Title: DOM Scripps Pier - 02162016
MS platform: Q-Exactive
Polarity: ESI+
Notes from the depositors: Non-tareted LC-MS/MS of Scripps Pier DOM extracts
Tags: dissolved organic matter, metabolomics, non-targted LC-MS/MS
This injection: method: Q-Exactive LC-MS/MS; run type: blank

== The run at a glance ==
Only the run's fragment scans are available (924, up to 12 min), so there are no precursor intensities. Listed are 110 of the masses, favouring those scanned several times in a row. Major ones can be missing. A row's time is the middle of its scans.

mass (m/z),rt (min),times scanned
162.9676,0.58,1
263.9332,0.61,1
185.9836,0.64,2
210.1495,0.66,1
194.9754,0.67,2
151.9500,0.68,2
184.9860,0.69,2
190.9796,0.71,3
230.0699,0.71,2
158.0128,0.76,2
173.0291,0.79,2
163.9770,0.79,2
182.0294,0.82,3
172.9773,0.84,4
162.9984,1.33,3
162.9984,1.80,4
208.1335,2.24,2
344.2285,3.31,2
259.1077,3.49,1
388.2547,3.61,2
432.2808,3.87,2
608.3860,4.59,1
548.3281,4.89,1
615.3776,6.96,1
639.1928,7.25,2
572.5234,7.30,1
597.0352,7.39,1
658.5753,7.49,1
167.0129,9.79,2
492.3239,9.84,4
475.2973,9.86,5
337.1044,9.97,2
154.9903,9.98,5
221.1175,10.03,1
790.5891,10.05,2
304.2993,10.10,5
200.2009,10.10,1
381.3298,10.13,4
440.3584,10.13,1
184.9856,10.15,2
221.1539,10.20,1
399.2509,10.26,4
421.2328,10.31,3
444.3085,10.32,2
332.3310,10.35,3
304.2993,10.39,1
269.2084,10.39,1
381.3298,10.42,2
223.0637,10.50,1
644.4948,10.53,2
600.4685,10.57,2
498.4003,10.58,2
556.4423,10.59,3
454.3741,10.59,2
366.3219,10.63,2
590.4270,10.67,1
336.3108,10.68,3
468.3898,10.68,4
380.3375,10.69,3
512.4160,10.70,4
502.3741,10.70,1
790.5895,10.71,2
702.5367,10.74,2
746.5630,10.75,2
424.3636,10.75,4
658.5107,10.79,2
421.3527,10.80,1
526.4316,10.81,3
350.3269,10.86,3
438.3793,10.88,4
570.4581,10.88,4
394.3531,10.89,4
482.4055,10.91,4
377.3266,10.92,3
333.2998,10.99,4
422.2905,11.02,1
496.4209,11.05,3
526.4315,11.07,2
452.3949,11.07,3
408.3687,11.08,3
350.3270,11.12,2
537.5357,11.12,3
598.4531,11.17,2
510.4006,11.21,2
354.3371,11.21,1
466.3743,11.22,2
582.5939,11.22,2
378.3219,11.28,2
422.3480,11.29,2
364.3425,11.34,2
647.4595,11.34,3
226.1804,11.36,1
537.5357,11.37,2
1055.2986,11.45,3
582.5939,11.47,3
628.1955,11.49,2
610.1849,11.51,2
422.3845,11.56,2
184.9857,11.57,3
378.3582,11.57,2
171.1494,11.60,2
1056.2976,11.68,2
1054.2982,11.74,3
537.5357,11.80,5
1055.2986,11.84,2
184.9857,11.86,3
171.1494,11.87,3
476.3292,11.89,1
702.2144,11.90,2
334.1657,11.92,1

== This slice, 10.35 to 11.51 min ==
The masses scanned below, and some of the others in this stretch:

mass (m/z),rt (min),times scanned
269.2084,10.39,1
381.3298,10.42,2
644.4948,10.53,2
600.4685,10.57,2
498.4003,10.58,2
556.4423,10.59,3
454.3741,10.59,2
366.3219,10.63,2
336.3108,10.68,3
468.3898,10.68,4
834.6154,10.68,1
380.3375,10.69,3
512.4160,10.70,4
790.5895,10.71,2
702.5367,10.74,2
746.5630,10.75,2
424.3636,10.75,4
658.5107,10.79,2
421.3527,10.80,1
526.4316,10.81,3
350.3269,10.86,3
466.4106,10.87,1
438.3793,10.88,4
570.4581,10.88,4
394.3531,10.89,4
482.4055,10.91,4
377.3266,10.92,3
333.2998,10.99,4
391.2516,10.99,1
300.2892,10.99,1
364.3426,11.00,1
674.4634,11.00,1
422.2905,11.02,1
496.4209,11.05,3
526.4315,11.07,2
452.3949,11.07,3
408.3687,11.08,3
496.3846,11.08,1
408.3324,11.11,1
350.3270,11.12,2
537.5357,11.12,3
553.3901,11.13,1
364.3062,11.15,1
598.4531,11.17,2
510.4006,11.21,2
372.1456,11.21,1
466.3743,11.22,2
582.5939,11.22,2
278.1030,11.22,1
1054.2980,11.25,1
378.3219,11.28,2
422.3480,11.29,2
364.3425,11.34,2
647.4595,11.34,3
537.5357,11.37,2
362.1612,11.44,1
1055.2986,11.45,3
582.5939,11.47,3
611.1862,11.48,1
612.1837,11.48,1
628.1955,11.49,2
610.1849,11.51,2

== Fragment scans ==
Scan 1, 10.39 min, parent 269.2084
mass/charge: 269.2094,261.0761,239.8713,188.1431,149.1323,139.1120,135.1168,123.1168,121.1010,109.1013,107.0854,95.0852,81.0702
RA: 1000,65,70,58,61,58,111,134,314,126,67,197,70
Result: C14H30NaO3+; most likely C14H30O3 as [M+Na]+. No structure assigned. Another ion of the same compound would help confirm this.
Annotated peaks: 81.0702 C6H9+; 95.0852 C7H11+; 107.0854 C8H11+; 109.1013 C8H13+; 121.1010 C9H13+; 123.1168 C9H15+; 135.1168 C10H15+; 139.1120 C9H15O+; 149.1323 C11H17+; 269.2094 C14H30NaO3+ precursor

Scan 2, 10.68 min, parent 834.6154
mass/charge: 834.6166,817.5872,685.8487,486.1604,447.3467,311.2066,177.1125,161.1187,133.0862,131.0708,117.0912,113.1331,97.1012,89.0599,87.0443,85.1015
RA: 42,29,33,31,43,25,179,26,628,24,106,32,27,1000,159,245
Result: Tentatively CCCCCCCCCCCCCOCCOCCOCCOCCOCCOCCOCCOCCOCCOCCOCCOCCOCCOCCO or a related isomer (C41H84O15, [M+NH4]+). Likely class: Organooxygen compounds.
Structure candidates for C41H84O15 [M+NH4]+, most likely first: CCCCCCCCCCCCCOCCOCCOCCOCCOCCOCCOCCOCCOCCOCCOCCOCCOCCOCCO 37%; CC(C)CCCCCCCCCCOCCOCCOCCOCCOCCOCCOCCOCCOCCOCCOCCOCCOCCOCCO 5%; other 58%
Annotated peaks: 85.1015 C6H13+; 87.0443 C4H7O2+; 89.0599 C4H9O2+; 117.0912 C6H13O2+; 177.1125 C8H17O4+; 447.3467 C28H47O4+; 834.6166 C41H88NO15+ precursor

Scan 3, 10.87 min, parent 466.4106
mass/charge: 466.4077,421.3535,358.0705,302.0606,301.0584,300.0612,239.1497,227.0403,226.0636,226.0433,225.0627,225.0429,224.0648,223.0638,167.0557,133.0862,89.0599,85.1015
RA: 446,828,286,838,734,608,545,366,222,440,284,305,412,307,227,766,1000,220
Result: Tentatively CCCCCCCCCCCCCCCOCCOCCOCCOCCOCCO or a related isomer (C25H52O6, [M+NH4]+).

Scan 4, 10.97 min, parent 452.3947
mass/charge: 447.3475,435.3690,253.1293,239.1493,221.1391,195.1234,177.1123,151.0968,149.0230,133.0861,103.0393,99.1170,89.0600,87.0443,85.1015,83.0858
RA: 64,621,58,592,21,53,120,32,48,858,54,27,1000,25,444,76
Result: [M+NH4]+ of C24H50O6; probably CCCCCCCCCCCCCCOCCOCCOCCOCCOCCO or a near isomer.
Annotated peaks: 83.0858 C6H11+; 85.1015 C6H13+; 103.0393 C4H7O3+; 195.1234 C8H19O5+; 239.1493 C10H23O6+; 435.3690 C24H51O6+

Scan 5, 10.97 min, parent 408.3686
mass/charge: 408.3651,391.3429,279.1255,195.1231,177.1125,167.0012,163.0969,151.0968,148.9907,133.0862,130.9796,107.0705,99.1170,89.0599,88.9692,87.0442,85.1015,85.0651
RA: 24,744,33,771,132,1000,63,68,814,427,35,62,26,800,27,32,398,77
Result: The ion is C22H50NO5+.
Annotated peaks: 85.0651 C5H9O+; 85.1015 C6H13+; 107.0705 C4H11O3+; 151.0968 C6H15O4+; 163.0969 C7H15O4+; 195.1231 C8H19O5+; 391.3429 C22H47O5+; 408.3651 C22H50NO5+ precursor

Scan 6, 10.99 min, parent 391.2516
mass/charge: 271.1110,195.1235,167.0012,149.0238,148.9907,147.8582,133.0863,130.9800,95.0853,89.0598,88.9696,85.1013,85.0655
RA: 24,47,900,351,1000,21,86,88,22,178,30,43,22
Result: C20H39O5S+; most likely C20H38O5S as [M+H]+. No structure assigned.
Structure candidates for C20H38O5S [M+H]+, most likely first: CCCCC(CC)COC(=O)CS(=O)CC(=O)OCC(CC)CCCC (in silico) 13%; bis(2-ethylhexyl) 2-hydroxysulfanylbutanedioate, CCCCC(CC)COC(=O)CC(SO)C(=O)OCC(CC)CCCC 4%; other 83%
Annotated peaks: 85.1013 C6H13+; 130.9800 C4H3O3S+; 148.9907 C4H5O4S+; 167.0012 C4H7O5S+; 195.1235 C8H19O5+

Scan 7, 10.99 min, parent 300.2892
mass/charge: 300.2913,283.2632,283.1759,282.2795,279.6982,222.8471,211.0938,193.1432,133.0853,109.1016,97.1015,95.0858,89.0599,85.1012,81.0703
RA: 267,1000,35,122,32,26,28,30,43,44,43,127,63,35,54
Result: [M+H]+ of C18H37NO2; probably Palmitoylethanolamide, CCCCCCCCCCCCCCCC(=O)NCCO or a near isomer.
Annotated peaks: 81.0703 C6H9+; 95.0858 C7H11+; 97.1015 C7H13+; 109.1016 C8H13+; 282.2795 C18H36NO+; 283.2632 C18H35O2+; 300.2913 C18H38NO2+ precursor

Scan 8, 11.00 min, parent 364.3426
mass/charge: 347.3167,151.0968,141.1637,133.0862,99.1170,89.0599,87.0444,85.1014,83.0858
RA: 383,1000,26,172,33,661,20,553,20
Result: Tentatively 2-[2-(2-tetradecoxyethoxy)ethoxy]ethanol, CCCCCCCCCCCCCCOCCOCCOCCO or a related isomer (C20H42O4, [M+NH4]+). Likely class: Organooxygen compounds.
Annotated peaks: 85.1014 C6H13+; 151.0968 C6H15O4+; 347.3167 C20H43O4+

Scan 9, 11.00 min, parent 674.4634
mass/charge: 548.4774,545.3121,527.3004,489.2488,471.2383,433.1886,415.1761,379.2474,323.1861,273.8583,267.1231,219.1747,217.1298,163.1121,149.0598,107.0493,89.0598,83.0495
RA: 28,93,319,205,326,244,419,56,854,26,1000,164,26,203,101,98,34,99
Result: Likely CC(C)(C)c1cc(CCC(=O)OCC(CO)(CO)COC(=O)CCc2cc(C(C)(C)C)c(O)c(C(C)(C)C)c2)cc(C(C)(C)C)c1O (C39H60O8, [M+NH4]+).
Structure candidates for C39H60O8 [M+NH4]+, most likely first: CC(C)(C)c1cc(CCC(=O)OCC(CO)(CO)COC(=O)CCc2cc(C(C)(C)C)c(O)c(C(C)(C)C)c2)cc(C(C)(C)C)c1O 77%; other 23%
Annotated peaks: 83.0495 C5H7O+; 107.0493 C7H7O+ hydroxybenzyl; 149.0598 C9H9O2+; 163.1121 C11H15O+; 219.1747 C15H23O+ (piece *Cc1cc(C(C)(C)C)c(O)c(C(C)(C)C)c1); 267.1231 C14H19O5+; 323.1861 C18H27O5+; 379.2474 C22H35O5+; 433.1886 C23H29O8+; 489.2488 C27H37O8+; 545.3121 C31H45O8+

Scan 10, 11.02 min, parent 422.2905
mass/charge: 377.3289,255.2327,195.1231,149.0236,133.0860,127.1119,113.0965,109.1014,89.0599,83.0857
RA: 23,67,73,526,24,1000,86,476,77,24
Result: Tentative composition C24H40NO5+.
Annotated peaks: 109.1014 C8H13+; 113.0965 C7H13O+; 127.1119 C8H15O+; 149.0236 C8H5O3+; 195.1231 C8H19O5+; 255.2327 C16H31O2+

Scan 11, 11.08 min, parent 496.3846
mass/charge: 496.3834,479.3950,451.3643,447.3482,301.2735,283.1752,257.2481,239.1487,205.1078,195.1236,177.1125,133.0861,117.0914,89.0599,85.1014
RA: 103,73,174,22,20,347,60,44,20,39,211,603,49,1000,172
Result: C25H54NO8+; most likely C25H50O8 as [M+NH4]+. No structure assigned.
Structure candidates for C25H50O8 [M+NH4]+, most likely first: CCCCCCCCCCCCOCCOCCOCCOCCOCCOCCOC=O (in silico) 16%; other 84%
Annotated peaks: 85.1014 C6H13+; 89.0599 C4H9O2+; 117.0914 C6H13O2+; 177.1125 C8H17O4+; 239.1487 C10H23O6+; 257.2481 C16H33O2+; 283.1752 C12H27O7+; 451.3643 C24H51O7+; 496.3834 C25H54NO8+ precursor

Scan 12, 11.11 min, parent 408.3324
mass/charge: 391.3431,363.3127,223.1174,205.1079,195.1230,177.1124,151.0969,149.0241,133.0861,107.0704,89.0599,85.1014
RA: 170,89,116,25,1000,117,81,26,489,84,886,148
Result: Tentatively 2-[2-[2-(2-dodecoxyethoxy)ethoxy]ethoxy]ethyl formate, CCCCCCCCCCCCOCCOCCOCCOCCOC=O or a related isomer (C21H42O6, [M+NH4]+). Likely class: Carboxylic acids and derivatives.
Annotated peaks: 85.1014 C6H13+; 107.0704 C4H11O3+; 151.0969 C6H15O4+; 195.1230 C8H19O5+; 223.1174 C9H19O6+; 363.3127 C20H43O5+

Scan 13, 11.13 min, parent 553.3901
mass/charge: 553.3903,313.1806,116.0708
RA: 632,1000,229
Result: Tentative composition C32H55N2NaO2P+.

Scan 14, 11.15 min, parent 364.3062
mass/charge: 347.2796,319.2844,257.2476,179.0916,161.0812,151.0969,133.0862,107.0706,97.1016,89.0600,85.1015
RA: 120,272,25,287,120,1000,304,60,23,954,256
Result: Tentatively 2-[2-(2-dodecoxyethoxy)ethoxy]ethyl formate, CCCCCCCCCCCCOCCOCCOCCOC=O or a related isomer (C19H38O5, [M+NH4]+).
Annotated peaks: 85.1015 C6H13+; 107.0706 C4H11O3+; 151.0969 C6H15O4+; 161.0812 C7H13O4+; 179.0916 C7H15O5+; 319.2844 C18H39O4+; 347.2796 C19H39O5+

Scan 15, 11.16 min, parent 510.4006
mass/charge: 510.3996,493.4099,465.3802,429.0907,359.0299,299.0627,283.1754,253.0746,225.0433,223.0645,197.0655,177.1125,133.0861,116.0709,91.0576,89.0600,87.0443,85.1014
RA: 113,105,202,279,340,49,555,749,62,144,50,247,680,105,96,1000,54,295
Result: Tentative composition C26H56NO8+.
Annotated peaks: 85.1014 C6H13+; 87.0443 C4H7O2+; 89.0600 C4H9O2+; 116.0709 C5H10NO2+; 177.1125 C8H17O4+; 197.0655 C6H13O7+; 283.1754 C12H27O7+; 465.3802 C25H53O7+; 510.3996 C26H56NO8+ precursor

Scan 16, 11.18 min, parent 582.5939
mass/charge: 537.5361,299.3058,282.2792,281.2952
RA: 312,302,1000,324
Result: Tentatively N-[2-(hexadecanoylamino)ethyl]octadecanamide, CCCCCCCCCCCCCCCCCC(=O)NCCNC(=O)CCCCCCCCCCCCCCC or a related isomer (C36H72N2O2, [M+NH4]+).
Annotated peaks: 281.2952 C18H37N2+; 282.2792 C18H36NO+; 299.3058 C18H39N2O+; 537.5361 C34H69N2O2+

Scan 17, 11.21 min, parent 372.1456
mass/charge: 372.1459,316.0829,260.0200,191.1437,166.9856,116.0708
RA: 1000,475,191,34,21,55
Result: C21H26NOS2+; most likely C21H25NOS2 as [M+H]+. No structure assigned.
Structure candidates for C21H25NOS2 [M+H]+, most likely first: CC(C)(C)c1cc(Sc2nc3ccccc3s2)cc(C(C)(C)C)c1O (in silico) 19%; CC(C)(C)c1cc(Sc2nc3ccccc3s2)c(O)c(C(C)(C)C)c1 (in silico) 4%; other 77%
Annotated peaks: 191.1437 C13H19O+; 260.0200 C13H10NOS2+; 316.0829 C17H18NOS2+; 372.1459 C21H26NOS2+ precursor

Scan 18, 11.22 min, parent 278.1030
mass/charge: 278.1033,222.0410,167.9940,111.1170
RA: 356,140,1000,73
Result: C15H20NS2+; most likely C15H19NS2 as [M+H]+. No structure assigned.
Annotated peaks: 111.1170 C8H15+; 167.9940 C7H6NS2+; 222.0410 C11H12NS2+; 278.1033 C15H20NS2+ precursor

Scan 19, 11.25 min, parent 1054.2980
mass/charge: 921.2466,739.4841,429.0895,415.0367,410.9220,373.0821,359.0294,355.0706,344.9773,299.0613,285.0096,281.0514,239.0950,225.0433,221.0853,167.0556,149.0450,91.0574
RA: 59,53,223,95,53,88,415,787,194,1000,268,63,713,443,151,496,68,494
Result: Reads as siloxane background ion.

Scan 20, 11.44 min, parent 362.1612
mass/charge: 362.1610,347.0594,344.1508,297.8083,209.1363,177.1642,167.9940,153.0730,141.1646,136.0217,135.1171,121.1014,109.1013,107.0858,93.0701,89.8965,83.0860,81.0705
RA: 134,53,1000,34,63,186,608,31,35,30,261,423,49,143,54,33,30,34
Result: Losses from the precursor: H2O to 344.1508. Small ions: 135.1171 C10H15+, 121.1014 C9H13+, 107.0858 C8H11+, 93.0701 C7H9+. Tentative formulas, best first: C16H28NO6S+, score 0.34.

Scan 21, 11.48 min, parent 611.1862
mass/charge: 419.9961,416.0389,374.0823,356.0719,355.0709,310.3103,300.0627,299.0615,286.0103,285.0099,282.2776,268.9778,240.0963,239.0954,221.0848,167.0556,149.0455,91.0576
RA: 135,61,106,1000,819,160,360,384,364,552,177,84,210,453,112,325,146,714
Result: Reads as siloxane background ion.

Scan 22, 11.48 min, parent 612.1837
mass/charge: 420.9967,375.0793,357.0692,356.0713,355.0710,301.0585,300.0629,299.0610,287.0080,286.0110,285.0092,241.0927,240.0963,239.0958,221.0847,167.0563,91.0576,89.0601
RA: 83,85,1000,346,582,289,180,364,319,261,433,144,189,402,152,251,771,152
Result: Small ions: 89.0601 C4H9O2+. Possible markers: 89.0601 (polyethylene glycol unit).

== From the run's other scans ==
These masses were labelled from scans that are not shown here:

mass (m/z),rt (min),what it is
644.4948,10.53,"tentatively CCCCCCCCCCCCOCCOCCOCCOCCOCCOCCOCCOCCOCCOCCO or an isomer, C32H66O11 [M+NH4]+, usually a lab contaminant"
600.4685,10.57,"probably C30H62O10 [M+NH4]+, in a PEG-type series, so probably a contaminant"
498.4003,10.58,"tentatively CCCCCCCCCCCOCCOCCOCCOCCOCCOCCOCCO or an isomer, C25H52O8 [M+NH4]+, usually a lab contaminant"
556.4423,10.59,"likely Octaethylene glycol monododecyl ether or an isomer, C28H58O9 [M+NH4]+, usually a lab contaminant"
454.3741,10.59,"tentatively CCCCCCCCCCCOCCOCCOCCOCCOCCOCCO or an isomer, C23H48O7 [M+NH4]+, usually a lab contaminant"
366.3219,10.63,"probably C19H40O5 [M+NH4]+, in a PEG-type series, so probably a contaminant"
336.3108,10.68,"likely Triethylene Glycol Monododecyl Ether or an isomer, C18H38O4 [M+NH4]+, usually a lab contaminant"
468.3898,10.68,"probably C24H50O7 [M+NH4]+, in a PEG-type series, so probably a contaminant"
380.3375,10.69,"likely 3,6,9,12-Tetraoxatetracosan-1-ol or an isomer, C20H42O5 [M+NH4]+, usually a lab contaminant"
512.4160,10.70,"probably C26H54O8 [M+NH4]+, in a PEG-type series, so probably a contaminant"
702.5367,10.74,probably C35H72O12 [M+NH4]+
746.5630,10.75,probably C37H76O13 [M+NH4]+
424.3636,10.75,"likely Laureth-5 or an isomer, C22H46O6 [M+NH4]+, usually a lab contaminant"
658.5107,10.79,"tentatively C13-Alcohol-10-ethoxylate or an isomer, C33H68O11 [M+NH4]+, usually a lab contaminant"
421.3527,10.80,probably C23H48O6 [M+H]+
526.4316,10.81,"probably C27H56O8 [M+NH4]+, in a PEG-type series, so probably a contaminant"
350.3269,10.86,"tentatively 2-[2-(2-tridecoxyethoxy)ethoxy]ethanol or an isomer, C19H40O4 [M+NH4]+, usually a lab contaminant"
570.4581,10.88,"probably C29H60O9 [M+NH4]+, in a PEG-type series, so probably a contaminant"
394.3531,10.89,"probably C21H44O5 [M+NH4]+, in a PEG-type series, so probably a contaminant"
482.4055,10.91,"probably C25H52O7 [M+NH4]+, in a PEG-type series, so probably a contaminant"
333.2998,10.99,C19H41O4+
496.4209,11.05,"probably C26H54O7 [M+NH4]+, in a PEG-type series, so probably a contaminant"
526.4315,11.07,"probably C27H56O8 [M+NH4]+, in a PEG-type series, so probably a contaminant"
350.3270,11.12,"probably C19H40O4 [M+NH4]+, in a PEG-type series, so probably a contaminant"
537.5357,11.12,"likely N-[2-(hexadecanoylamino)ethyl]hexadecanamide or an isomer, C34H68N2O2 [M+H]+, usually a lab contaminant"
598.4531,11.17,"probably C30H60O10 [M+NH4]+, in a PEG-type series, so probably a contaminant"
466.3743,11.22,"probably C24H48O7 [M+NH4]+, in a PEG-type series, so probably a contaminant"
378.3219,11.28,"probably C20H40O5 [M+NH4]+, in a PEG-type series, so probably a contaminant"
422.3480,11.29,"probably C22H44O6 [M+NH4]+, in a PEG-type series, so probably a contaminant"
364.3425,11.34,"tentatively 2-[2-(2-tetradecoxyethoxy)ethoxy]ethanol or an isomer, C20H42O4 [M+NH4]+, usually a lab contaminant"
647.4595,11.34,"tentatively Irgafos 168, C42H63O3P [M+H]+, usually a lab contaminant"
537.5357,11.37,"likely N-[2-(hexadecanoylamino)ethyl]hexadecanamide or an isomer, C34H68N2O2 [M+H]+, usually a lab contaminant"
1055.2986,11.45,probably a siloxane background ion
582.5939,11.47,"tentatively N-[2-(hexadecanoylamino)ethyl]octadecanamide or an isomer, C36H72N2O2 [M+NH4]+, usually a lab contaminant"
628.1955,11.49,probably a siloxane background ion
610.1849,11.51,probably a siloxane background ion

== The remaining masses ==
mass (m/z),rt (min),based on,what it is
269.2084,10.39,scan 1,probably C14H30O3 [M+Na]+
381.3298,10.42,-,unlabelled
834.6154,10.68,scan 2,"tentatively CCCCCCCCCCCCCOCCOCCOCCOCCOCCOCCOCCOCCOCCOCCOCCOCCOCCOCCO or an isomer, C41H84O15 [M+NH4]+, usually a lab contaminant"
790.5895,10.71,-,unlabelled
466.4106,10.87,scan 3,"tentatively CCCCCCCCCCCCCCCOCCOCCOCCOCCOCCO or an isomer, C25H52O6 [M+NH4]+, usually a lab contaminant"
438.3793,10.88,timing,probably [M+NH4]+ of the molecule that gives 421.3527 (C23H48O6)
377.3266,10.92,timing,"probably [M+H]+ of the molecule that gives 394.3531 (C21H44O5), in a PEG-type series, so probably a contaminant"
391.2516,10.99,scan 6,probably C20H38O5S [M+H]+
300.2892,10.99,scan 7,"likely Palmitoylethanolamide or an isomer, C18H37NO2 [M+H]+"
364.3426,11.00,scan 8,"tentatively 2-[2-(2-tetradecoxyethoxy)ethoxy]ethanol or an isomer, C20H42O4 [M+NH4]+, usually a lab contaminant"
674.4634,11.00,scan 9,"likely CC(C)(C)c1cc(CCC(=O)OCC(CO)(CO)COC(=O)CCc2cc(C(C)(C)C)c(O)c(C(C)(C)C)c2)cc(C(C)(C)C)c1O, C39H60O8 [M+NH4]+, usually a lab contaminant"
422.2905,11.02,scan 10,tentatively C24H40NO5+
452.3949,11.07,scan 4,"likely CCCCCCCCCCCCCCOCCOCCOCCOCCOCCO or an isomer, C24H50O6 [M+NH4]+, usually a lab contaminant"
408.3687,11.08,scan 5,"C22H50NO5+, in a PEG-type series, so probably a contaminant"
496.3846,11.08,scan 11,"probably C25H50O8 [M+NH4]+, in a PEG-type series, so probably a contaminant"
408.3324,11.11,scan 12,"tentatively 2-[2-[2-(2-dodecoxyethoxy)ethoxy]ethoxy]ethyl formate or an isomer, C21H42O6 [M+NH4]+, usually a lab contaminant"
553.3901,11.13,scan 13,tentatively C32H55N2NaO2P+
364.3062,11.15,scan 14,"tentatively 2-[2-(2-dodecoxyethoxy)ethoxy]ethyl formate or an isomer, C19H38O5 [M+NH4]+, usually a lab contaminant"
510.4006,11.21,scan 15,"tentatively C26H56NO8+, in a PEG-type series, so probably a contaminant"
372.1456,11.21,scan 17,probably C21H25NOS2 [M+H]+
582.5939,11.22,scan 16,"tentatively N-[2-(hexadecanoylamino)ethyl]octadecanamide or an isomer, C36H72N2O2 [M+NH4]+, usually a lab contaminant"
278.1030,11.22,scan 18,probably C15H19NS2 [M+H]+
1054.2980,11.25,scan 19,probably a siloxane background ion
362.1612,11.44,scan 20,unlabelled
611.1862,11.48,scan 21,probably a siloxane background ion
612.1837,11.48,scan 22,unlabelled

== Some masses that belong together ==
- At 10.80 min, 2 masses probably come from one molecule, C23H48O6: 421.3527 [M+H]+ and 438.3793 [M+NH4]+.
- At 10.89 min, 2 masses probably come from one molecule, C21H44O5, in a PEG-type series, so probably a contaminant: 394.3531 [M+NH4]+ and 377.3266 [M+H]+.